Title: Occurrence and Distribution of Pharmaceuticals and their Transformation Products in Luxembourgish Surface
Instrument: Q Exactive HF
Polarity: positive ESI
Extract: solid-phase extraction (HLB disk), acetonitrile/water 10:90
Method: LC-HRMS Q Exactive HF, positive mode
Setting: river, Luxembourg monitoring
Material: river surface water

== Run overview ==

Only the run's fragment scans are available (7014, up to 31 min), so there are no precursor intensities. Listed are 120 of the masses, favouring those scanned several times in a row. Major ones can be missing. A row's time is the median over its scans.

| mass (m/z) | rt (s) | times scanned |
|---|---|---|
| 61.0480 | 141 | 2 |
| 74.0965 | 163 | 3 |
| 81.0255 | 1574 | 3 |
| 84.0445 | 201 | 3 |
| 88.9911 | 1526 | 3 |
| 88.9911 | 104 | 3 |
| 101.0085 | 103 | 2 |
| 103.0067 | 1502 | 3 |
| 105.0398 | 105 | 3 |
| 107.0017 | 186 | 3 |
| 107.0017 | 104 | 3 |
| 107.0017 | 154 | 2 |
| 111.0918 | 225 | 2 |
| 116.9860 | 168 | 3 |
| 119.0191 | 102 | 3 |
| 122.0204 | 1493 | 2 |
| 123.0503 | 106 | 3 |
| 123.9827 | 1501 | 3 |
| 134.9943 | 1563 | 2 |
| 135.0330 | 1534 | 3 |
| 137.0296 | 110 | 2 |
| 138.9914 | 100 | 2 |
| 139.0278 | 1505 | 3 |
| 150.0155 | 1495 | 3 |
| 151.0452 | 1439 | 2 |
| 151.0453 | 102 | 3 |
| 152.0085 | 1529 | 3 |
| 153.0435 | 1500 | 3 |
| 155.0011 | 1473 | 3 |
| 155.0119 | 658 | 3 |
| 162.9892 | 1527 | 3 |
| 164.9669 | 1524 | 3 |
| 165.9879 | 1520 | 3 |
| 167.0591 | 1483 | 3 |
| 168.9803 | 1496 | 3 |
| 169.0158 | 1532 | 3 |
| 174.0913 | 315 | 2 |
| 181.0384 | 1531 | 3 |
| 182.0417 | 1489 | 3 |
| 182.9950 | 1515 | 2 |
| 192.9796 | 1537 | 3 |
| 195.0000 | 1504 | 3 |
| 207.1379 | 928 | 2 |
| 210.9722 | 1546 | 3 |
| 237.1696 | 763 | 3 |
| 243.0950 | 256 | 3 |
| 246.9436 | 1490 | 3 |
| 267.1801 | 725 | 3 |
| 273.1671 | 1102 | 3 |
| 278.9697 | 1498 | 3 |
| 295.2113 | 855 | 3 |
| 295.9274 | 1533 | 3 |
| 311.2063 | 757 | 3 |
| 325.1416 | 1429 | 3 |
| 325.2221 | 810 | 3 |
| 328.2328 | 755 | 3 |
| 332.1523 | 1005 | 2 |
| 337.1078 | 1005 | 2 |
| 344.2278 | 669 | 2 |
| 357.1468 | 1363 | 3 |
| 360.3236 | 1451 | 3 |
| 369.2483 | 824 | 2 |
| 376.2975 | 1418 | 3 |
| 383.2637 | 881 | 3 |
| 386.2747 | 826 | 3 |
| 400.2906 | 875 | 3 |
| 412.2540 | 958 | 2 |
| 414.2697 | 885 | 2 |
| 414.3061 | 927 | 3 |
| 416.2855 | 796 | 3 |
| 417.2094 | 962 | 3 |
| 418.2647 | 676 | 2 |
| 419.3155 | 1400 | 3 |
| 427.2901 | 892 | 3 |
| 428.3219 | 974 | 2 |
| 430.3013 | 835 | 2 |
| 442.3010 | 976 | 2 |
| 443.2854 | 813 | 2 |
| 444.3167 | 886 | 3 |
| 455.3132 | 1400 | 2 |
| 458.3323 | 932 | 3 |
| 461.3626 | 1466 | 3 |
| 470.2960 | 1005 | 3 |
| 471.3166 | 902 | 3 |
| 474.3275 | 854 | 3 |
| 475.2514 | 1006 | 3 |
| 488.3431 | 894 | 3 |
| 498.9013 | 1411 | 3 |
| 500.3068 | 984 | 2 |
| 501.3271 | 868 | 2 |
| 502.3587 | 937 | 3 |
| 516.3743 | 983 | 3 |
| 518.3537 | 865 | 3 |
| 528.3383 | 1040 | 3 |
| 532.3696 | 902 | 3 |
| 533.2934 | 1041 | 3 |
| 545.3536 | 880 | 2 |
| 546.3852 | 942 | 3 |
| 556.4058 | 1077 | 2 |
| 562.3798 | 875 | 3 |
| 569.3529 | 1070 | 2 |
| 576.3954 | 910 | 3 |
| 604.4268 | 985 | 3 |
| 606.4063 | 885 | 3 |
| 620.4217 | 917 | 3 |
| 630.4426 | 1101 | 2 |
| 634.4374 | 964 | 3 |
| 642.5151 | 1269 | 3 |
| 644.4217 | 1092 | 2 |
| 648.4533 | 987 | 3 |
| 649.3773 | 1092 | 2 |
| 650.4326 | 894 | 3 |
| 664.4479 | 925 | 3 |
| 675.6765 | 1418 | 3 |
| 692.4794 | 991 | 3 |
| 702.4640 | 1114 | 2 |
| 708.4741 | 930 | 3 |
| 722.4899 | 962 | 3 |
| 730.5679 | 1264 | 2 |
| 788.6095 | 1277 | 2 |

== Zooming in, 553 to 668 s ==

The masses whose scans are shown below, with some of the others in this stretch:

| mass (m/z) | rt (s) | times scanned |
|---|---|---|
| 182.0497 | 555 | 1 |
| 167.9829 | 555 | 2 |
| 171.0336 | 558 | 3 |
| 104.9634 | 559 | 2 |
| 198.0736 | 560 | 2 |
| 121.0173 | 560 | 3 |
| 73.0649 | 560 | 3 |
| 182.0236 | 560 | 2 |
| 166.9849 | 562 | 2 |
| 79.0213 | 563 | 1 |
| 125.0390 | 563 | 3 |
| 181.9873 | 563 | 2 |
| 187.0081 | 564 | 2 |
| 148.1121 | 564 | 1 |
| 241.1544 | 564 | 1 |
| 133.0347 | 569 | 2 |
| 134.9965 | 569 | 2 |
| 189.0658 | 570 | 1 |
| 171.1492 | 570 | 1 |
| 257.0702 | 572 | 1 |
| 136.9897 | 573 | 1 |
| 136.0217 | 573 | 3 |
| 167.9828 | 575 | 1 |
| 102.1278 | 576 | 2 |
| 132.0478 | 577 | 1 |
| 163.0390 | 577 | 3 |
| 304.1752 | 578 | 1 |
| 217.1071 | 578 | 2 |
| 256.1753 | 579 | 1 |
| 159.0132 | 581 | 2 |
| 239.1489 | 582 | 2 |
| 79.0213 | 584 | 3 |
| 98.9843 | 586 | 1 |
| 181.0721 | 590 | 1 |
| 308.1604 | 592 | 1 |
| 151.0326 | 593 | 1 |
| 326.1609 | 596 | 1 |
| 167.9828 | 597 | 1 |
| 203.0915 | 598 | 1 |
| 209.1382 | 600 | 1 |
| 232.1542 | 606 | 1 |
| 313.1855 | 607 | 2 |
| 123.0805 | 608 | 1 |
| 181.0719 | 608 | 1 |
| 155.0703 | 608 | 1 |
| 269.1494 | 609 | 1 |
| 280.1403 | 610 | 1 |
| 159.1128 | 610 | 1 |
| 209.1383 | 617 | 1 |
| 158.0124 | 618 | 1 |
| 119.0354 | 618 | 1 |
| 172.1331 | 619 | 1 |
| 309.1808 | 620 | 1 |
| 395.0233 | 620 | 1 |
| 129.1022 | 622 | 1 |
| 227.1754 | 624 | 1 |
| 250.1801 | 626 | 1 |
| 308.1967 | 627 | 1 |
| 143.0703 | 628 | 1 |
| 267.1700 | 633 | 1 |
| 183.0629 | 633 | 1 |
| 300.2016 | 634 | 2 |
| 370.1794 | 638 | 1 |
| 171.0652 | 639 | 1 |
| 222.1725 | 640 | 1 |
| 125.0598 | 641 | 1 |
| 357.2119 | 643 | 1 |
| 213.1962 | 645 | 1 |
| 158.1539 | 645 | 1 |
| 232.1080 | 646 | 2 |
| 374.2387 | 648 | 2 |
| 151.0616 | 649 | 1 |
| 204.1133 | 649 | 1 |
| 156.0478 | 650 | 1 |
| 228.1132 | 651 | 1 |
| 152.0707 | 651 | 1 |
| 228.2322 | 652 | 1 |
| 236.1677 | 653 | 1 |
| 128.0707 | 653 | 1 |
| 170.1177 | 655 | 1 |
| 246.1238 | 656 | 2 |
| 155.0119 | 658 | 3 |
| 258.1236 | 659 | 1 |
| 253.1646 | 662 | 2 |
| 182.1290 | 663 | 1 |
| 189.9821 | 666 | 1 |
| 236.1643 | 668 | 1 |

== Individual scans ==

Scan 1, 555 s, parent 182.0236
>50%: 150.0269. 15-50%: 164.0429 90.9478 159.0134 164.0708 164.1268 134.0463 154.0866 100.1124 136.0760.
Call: Likely iron adduct ion: FeC4H14O4+. (p = 0.90)

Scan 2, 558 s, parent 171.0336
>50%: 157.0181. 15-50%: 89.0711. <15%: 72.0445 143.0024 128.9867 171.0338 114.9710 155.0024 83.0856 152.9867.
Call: Likely calcium adduct ion: CaC7H10NNa+. (p = 0.72)

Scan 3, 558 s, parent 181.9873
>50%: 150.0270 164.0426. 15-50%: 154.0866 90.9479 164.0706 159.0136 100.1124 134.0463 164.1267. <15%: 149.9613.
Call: Likely inorganic or metal-containing ion. (p = 0.80)

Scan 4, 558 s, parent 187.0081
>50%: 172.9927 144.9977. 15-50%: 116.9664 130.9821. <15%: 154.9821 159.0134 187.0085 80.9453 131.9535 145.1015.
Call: Precursor loses CH4O to 154.9821, C2H2O to 144.9977. No confident formula. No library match.

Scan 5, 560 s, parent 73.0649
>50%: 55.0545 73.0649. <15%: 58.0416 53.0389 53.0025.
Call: Ion C4H9O+, likely [M+H]+ of C4H8O; structure open. (p = 0.95).
Peak formulas, by exact mass: m/z 55.0545 C4H7+ (loss of H2O) | m/z 73.0649 C4H9O+ precursor
Structure candidates for C4H8O [M+H]+, most likely first: Butanone, CCC(C)=O, p=47% | 2-methylpropanal, CC(C)C=O, p=11% | none of these, p=42%

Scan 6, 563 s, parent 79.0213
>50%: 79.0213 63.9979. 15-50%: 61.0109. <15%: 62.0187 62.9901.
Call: Dimethyl sulfoxide, C[S+](C)[O-]; C2H6OS, [M+H]+. No standard was run. (p = 0.90).
Peak formulas, by exact mass: m/z 61.0109 C2H5S+ (loss of H2O) | m/z 79.0213 C2H7OS+ precursor
Structure candidates for C2H6OS [M+H]+, most likely first: Dimethyl sulfoxide, C[S+](C)[O-], p=90% | none of these, p=10%

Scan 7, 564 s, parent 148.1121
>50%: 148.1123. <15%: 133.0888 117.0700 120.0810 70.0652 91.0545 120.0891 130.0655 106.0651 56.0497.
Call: The ion is C10H14N+. (p = 1.00).
Peak formulas, by exact mass: m/z 56.0497 C3H6N+ (loss of C7H8) | m/z 70.0652 C4H8N+ (loss of C6H6) | m/z 91.0545 C7H7+ (loss of C3H7N) | m/z 106.0651 C7H8N+ (loss of C3H6) | m/z 117.0700 C9H9+ (loss of CH5N) | m/z 120.0810 C8H10N+ (loss of C2H4) | m/z 148.1123 C10H14N+ precursor

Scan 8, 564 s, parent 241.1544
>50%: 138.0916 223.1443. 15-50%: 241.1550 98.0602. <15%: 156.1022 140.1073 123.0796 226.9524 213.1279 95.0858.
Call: Ion C12H21N2O3+, likely [M+H]+ of C12H20N2O3; structure open. (p = 0.87).
Peak formulas, by exact mass: m/z 95.0858 C7H11+ (loss of C5H10N2O3) | m/z 98.0602 C5H8NO+ (loss of C7H13NO2) | m/z 138.0916 C8H12NO+ (loss of C4H9NO2) | m/z 140.1073 C8H14NO+ (loss of C4H7NO2) | m/z 156.1022 C8H14NO2+ (loss of C4H7NO) | m/z 223.1443 C12H19N2O2+ (loss of H2O) | m/z 241.1550 C12H21N2O3+ precursor

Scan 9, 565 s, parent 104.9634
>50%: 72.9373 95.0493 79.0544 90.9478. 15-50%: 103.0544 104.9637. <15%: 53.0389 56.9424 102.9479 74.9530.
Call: Likely iron adduct ion: FeCH5O2+. (p = 0.97)

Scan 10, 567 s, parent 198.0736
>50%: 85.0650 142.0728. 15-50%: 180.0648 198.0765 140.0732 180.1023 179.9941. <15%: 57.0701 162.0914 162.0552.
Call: Best ion formula, uncertain: C7H13NNaO4+. Another ion of the same compound would help confirm this.

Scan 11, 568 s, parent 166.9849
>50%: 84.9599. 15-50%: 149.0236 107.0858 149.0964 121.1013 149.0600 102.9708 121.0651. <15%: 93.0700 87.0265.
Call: Likely inorganic or metal-containing ion. This scan alone may not settle the call. (p = 0.78)

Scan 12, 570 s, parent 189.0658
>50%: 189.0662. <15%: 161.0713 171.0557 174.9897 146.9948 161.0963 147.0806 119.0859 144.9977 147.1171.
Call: Best ion formula, uncertain: C10H9N2O2+.

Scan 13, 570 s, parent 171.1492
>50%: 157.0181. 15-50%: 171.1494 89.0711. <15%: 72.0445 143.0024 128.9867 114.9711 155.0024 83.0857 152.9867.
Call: Best ion formula, uncertain: C9H19N2O+. Much of the strong signal is not assigned to this ion.

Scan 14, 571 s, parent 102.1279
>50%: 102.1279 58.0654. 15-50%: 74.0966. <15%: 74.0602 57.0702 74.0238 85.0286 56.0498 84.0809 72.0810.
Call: [M+H]+ of C6H15N; best candidate, uncertain: Triethylamine, CCN(CC)CC. (p = 0.54).
Peak formulas, by exact mass: m/z 57.0702 C4H9+ (loss of C2H7N) | m/z 58.0654 C3H8N+ (loss of C3H8) | m/z 72.0810 C4H10N+ (loss of C2H6) | m/z 74.0966 C4H12N+ (loss of C2H4) | m/z 102.1279 C6H16N+ precursor
Structure candidates for C6H15N [M+H]+, most likely first: Triethylamine, CCN(CC)CC, p=54% | none of these, p=46%

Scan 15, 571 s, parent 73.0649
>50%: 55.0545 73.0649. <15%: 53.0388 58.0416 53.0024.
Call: Ion C4H9O+, likely [M+H]+ of C4H8O; structure open. (p = 0.95).
Peak formulas, by exact mass: m/z 55.0545 C4H7+ (loss of H2O) | m/z 73.0649 C4H9O+ precursor
Structure candidates for C4H8O [M+H]+, most likely first: Butanone, CCC(C)=O, p=47% | 2-methylpropanal, CC(C)C=O, p=11% | none of these, p=42%

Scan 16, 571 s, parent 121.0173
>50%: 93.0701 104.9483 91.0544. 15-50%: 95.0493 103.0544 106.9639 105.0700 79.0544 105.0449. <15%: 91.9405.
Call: No confident formula. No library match.

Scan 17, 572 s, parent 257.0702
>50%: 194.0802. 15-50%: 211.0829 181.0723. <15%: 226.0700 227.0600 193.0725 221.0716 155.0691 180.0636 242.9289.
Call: [M+H]+ of C9H12N4O3S, probably 1,3-dimethyl-7-(methylsulfinylmethyl)purine-2,6-dione, Cn1c(=O)c2c(ncn2C[S+](C)[O-])n(C)c1=O. (p = 0.73). Likely class: Imidazopyrimidines.
Peak formulas, by exact mass: m/z 181.0723 C7H9N4O2+ (loss of C2H4OS) | m/z 193.0725 C8H9N4O2+ (loss of CH4OS) | m/z 194.0802 C8H10N4O2+• | m/z 211.0829 C8H11N4O3+ (loss of CH2S) | m/z 227.0600 C8H11N4O2S+ (loss of CH2O)
Structure candidates for C9H12N4O3S [M+H]+, most likely first: 1,3-dimethyl-7-(methylsulfinylmethyl)purine-2,6-dione, Cn1c(=O)c2c(ncn2C[S+](C)[O-])n(C)c1=O, p=73% | none of these, p=27%

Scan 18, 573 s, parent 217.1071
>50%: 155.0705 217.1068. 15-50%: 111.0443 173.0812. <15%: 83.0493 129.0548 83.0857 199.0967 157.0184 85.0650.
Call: [M+H]+ of C10H16O5; a weak lead is Lactone G (AA-DEG), O=C1CCCCC(=O)OCCOCCO1 or something close to it. (p = 0.61).
Peak formulas, by exact mass: m/z 83.0493 C5H7O+ (loss of C5H10O4) | m/z 83.0857 C6H11+ (loss of C4H6O5) | m/z 85.0650 C5H9O+ (loss of C5H8O4) | m/z 111.0443 C6H7O2+ (loss of C4H10O3) | m/z 129.0548 C6H9O3+ (loss of C4H8O2) | m/z 155.0705 C8H11O3+ (loss of C2H6O2) | m/z 173.0812 C8H13O4+ (loss of C2H4O) | m/z 199.0967 C10H15O4+ (loss of H2O) | m/z 217.1068 C10H17O5+ precursor
Structure candidates for C10H16O5 [M+H]+, most likely first: Lactone G (AA-DEG), O=C1CCCCC(=O)OCCOCCO1, p=46% | none of these, p=54%

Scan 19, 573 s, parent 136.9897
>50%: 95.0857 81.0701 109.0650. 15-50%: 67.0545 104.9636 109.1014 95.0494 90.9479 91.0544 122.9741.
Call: Likely iron adduct ion: FeC2H9O3+. This scan alone may not settle the call. (p = 0.95)

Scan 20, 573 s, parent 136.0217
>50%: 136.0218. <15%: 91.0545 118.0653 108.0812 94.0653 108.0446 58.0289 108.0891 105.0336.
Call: Best ion formula, uncertain: C7H6NS+.

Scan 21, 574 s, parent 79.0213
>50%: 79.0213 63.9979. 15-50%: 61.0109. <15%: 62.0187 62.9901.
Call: Dimethyl sulfoxide, C[S+](C)[O-]; C2H6OS, [M+H]+. No standard was run. (p = 0.90).
Peak formulas, by exact mass: m/z 61.0109 C2H5S+ (loss of H2O) | m/z 79.0213 C2H7OS+ precursor
Structure candidates for C2H6OS [M+H]+, most likely first: Dimethyl sulfoxide, C[S+](C)[O-], p=90% | none of these, p=10%

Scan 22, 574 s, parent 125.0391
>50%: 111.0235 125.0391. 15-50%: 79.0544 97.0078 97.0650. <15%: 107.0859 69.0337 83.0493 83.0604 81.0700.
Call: Precursor loses C2H4 to 97.0078. No confident formula. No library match.

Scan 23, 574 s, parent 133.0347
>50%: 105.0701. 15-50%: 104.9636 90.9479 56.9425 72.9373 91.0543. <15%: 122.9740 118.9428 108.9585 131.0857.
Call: No confident formula. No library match.

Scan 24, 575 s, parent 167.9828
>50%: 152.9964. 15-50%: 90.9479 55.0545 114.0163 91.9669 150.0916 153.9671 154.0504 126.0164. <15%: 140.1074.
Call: No confident formula. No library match.

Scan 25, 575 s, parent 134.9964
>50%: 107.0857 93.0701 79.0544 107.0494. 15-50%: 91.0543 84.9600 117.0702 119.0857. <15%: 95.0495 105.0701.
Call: No confident formula. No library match.

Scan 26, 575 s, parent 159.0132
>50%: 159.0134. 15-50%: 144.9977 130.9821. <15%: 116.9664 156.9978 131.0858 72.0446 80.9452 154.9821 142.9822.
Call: Precursor loses C2H4 to 130.9821, C3H6 to 116.9664. No confident formula. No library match.

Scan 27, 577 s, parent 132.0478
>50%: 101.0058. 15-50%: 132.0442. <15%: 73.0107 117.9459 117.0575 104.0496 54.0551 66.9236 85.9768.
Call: The ion is C5H10NOS+. (p = 1.00).
Peak formulas, by exact mass: m/z 73.0107 C3H5S+ (loss of C2H5NO) | m/z 101.0058 C4H5OS+ (loss of CH5N)

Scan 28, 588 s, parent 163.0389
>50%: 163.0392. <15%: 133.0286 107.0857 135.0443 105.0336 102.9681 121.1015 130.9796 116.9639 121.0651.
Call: The ion is C9H7O3+.

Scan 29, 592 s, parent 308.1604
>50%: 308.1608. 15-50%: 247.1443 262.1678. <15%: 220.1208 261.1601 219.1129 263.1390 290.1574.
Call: Ion C15H22N3O4+; neutral C15H21N3O4, RDBE 7; structure open.
Peak formulas, by exact mass: m/z 220.1208 C12H16N2O2+• | m/z 247.1443 C14H19N2O2+ (loss of CH3NO2) | m/z 308.1608 C15H22N3O4+ precursor

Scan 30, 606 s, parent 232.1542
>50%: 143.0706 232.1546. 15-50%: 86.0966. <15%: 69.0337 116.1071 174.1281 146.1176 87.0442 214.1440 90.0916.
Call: The ion is C11H22NO4+. (p = 0.95).
Peak formulas, by exact mass: m/z 69.0337 C4H5O+ (loss of C7H17NO3) | m/z 86.0966 C5H12N+ (loss of C6H10O4) | m/z 116.1071 C6H14NO+ (loss of C5H8O3) | m/z 143.0706 C7H11O3+ (loss of C4H11NO) | m/z 232.1546 C11H22NO4+ precursor

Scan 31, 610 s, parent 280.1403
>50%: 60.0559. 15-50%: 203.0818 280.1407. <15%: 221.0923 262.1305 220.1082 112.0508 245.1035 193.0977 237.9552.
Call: Best ion formula, uncertain: C12H18N5O3+. (p = 0.62).
Peak formulas, by exact mass: m/z 112.0508 C4H6N3O+ (loss of C8H12N2O2) | m/z 203.0818 C11H11N2O2+ (loss of CH7N3O) | m/z 220.1082 C11H14N3O2+ (loss of CH4N2O) | m/z 221.0923 C11H13N2O3+ (loss of CH5N3) | m/z 262.1305 C12H16N5O2+ (loss of H2O) | m/z 280.1407 C12H18N5O3+ precursor

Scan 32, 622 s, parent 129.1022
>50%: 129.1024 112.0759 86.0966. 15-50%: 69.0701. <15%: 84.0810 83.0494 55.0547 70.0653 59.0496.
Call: The ion is C6H13N2O+. (p = 1.00).
Peak formulas, by exact mass: m/z 69.0701 C5H9+ (loss of CH4N2O) | m/z 86.0966 C5H12N+ (loss of HNCO) | m/z 112.0759 C6H10NO+ (loss of NH3) | m/z 129.1024 C6H13N2O+ precursor

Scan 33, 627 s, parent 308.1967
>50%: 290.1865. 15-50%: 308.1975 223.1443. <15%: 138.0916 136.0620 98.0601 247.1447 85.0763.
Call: The ion is C16H26N3O3+. (p = 0.99).
Peak formulas, by exact mass: m/z 138.0916 C8H12NO+ (loss of C8H14N2O2) | m/z 223.1443 C12H19N2O2+ (loss of C4H7NO) | m/z 290.1865 C16H24N3O2+ (loss of H2O) | m/z 308.1975 C16H26N3O3+ precursor

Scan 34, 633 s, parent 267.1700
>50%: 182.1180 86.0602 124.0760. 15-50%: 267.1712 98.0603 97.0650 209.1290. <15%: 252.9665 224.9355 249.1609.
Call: Ion C14H23N2O3+, likely [M+H]+ of C14H22N2O3; structure open. (p = 0.76).
Peak formulas, by exact mass: m/z 86.0602 C4H8NO+ (loss of C10H15NO2) | m/z 97.0650 C6H9O+ (loss of C8H14N2O2) | m/z 98.0603 C5H8NO+ (loss of C9H15NO2) | m/z 124.0760 C7H10NO+ (loss of C7H13NO2) | m/z 182.1180 C10H16NO2+ (loss of C4H7NO) | m/z 209.1290 C11H17N2O2+ (loss of C3H6O) | m/z 267.1712 C14H23N2O3+ precursor

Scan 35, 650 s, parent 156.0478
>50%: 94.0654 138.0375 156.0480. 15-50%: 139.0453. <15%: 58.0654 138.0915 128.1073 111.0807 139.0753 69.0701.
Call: Ion C7H10NOS+, likely [M+H]+ of C7H9NOS; structure open. (p = 0.88).
Peak formulas, by exact mass: m/z 58.0654 C3H8N+ (loss of C4H2OS) | m/z 69.0701 C5H9+ (loss of C2HNOS) | m/z 94.0654 C6H8N+ (loss of CH2OS) | m/z 138.0375 C7H8NS+ (loss of H2O) | m/z 139.0453 C7H9NS+• | m/z 156.0480 C7H10NOS+ precursor
Structure candidates for C7H9NOS [M+H]+, most likely first: N-(2-methylsulfanylphenyl)hydroxylamine, CSc1ccccc1NO, p=34% | 2-methylsulfinylaniline, CS(=O)c1ccccc1N, p=4% | none of these, p=62%

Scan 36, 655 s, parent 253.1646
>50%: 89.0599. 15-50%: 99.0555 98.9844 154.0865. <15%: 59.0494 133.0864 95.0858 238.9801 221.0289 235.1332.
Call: Ion C11H25O6+, likely [M+H]+ of C11H24O6; structure open. (p = 0.95). Likely class: Organooxygen compounds.
Peak formulas, by exact mass: m/z 59.0494 C3H7O+ (loss of C8H18O5) | m/z 89.0599 C4H9O2+ (loss of C7H16O4) | m/z 95.0858 C7H11+ | m/z 133.0864 C6H13O3+ (loss of C5H12O3)
Structure candidates for C11H24O6 [M+H]+, most likely first: 2,5,8,11,14-Pentaoxahexadecan-16-ol, COCCOCCOCCOCCOCCO, p=6% | OCCCOCCOCCOCCOCCO (in silico), p=4% | none of these, p=90%

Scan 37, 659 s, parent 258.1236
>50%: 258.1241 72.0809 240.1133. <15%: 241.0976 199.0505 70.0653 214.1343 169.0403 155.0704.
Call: Ion C14H16N3O2+, likely [M+H]+ of C14H15N3O2; structure open. (p = 0.93).
Peak formulas, by exact mass: m/z 72.0809 C4H10N+ (loss of C10H6N2O2) | m/z 199.0505 C11H7N2O2+ (loss of C3H9N) | m/z 240.1133 C14H14N3O+ (loss of H2O) | m/z 241.0976 C14H13N2O2+ (loss of NH3) | m/z 258.1241 C14H16N3O2+ precursor

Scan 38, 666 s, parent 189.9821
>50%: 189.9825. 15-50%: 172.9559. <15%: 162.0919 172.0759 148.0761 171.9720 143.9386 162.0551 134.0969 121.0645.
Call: Best ion formula, uncertain: C7H6Cl2NO+. This spectrum alone may not be enough to confirm it. (p = 0.76).
Peak formulas, by exact mass: m/z 172.9559 C7H3Cl2O+ (loss of NH3) | m/z 189.9825 C7H6Cl2NO+ precursor

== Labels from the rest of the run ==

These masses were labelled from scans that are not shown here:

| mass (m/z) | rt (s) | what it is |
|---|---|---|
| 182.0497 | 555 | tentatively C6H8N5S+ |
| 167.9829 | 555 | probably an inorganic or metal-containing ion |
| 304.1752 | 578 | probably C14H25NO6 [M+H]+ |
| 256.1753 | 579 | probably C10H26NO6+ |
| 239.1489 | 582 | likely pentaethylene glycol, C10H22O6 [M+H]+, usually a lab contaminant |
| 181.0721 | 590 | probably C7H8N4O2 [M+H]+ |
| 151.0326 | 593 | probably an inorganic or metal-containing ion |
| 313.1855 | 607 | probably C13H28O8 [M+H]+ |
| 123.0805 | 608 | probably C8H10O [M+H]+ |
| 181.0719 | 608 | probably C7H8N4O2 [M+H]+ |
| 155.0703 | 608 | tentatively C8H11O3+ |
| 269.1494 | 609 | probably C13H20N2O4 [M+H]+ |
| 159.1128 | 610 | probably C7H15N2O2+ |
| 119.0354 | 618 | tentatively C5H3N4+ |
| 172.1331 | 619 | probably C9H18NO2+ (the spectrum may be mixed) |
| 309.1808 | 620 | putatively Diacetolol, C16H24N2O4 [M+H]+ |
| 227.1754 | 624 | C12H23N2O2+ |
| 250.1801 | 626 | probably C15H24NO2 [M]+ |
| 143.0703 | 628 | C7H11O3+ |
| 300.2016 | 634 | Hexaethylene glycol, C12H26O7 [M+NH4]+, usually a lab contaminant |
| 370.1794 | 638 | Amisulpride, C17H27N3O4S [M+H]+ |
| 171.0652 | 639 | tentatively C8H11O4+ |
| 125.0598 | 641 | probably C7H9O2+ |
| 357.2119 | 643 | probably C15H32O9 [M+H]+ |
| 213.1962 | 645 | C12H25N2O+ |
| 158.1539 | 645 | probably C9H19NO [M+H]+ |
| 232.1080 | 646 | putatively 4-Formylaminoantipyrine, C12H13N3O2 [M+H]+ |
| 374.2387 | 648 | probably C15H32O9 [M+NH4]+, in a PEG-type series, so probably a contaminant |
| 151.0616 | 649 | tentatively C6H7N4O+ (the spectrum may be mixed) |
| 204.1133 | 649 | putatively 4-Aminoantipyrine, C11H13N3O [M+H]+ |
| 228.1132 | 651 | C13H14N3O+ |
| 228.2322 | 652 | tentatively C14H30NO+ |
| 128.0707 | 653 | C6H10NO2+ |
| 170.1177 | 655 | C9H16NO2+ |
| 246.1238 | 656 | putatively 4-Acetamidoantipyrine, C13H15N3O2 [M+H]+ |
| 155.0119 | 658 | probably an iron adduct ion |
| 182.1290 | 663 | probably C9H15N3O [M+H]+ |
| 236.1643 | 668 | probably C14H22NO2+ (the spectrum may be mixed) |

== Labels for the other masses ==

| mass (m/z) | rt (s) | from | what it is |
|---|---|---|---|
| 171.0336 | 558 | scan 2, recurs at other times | probably a calcium adduct ion (perhaps background, or a peak's tail) |
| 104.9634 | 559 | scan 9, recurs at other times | probably an iron adduct ion (perhaps background, or a peak's tail) |
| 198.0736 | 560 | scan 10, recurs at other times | tentatively C7H13NNaO4+ (perhaps background, or a peak's tail) |
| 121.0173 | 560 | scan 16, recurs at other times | unlabelled (perhaps background, or a peak's tail) |
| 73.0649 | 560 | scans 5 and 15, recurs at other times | probably C4H8O [M+H]+ (perhaps background, or a peak's tail) |
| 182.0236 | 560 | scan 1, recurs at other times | probably an iron adduct ion (perhaps background, or a peak's tail) |
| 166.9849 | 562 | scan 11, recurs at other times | probably an inorganic or metal-containing ion (perhaps background, or a peak's tail) |
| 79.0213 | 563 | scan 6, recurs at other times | Dimethyl sulfoxide, C2H6OS [M+H]+, usually a lab contaminant (perhaps background, or a peak's tail) |
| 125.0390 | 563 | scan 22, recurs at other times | unlabelled (perhaps background, or a peak's tail) |
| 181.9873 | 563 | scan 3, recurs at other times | probably an inorganic or metal-containing ion (perhaps background, or a peak's tail) |
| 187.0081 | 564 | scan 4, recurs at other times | unlabelled (perhaps background, or a peak's tail) |
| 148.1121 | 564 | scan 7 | C10H14N+ |
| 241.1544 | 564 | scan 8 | probably C12H20N2O3 [M+H]+ |
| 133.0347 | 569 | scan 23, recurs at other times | unlabelled (perhaps background, or a peak's tail) |
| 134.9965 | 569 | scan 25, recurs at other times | unlabelled (perhaps background, or a peak's tail) |
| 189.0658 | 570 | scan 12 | tentatively C10H9N2O2+ |
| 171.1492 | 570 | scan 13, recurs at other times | tentatively C9H19N2O+ (the spectrum may be mixed) (perhaps background, or a peak's tail) |
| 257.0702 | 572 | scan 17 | likely 1,3-dimethyl-7-(methylsulfinylmethyl)purine-2,6-dione, C9H12N4O3S [M+H]+ |
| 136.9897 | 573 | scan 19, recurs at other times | probably an iron adduct ion (perhaps background, or a peak's tail) |
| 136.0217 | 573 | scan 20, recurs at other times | tentatively C7H6NS+ (perhaps background, or a peak's tail) |
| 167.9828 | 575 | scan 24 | unlabelled |
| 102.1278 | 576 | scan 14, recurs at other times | tentatively Triethylamine, C6H15N [M+H]+, usually a lab contaminant (perhaps background, or a peak's tail) |
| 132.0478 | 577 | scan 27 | C5H10NOS+ |
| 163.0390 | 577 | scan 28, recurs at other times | probably C9H7O3+ (perhaps background, or a peak's tail) |
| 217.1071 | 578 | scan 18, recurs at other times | tentatively Lactone G (AA-DEG) or an isomer, C10H16O5 [M+H]+, usually a lab contaminant (perhaps background, or a peak's tail) |
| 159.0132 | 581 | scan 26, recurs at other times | unlabelled (perhaps background, or a peak's tail) |
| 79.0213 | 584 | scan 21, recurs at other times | Dimethyl sulfoxide, C2H6OS [M+H]+, usually a lab contaminant (perhaps background, or a peak's tail) |
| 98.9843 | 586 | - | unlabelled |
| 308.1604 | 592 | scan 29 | C15H22N3O4+ |
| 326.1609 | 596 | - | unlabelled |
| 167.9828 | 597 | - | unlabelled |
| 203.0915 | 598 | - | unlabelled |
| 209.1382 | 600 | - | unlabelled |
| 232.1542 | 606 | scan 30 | C11H22NO4+ |
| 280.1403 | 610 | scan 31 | tentatively C12H18N5O3+ |
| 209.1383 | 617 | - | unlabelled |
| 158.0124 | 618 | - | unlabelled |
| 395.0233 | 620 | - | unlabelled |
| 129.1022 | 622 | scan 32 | C6H13N2O+ |
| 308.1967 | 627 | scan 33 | C16H26N3O3+ |
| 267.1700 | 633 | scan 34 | probably C14H22N2O3 [M+H]+ |
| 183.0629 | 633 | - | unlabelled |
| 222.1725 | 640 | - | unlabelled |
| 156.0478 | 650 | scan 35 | probably C7H9NOS [M+H]+ |
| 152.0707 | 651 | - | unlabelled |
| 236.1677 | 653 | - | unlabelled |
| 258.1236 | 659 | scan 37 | probably C14H15N3O2 [M+H]+ |
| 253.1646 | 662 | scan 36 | probably C11H24O6 [M+H]+ |
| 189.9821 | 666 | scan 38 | tentatively C7H6Cl2NO+ |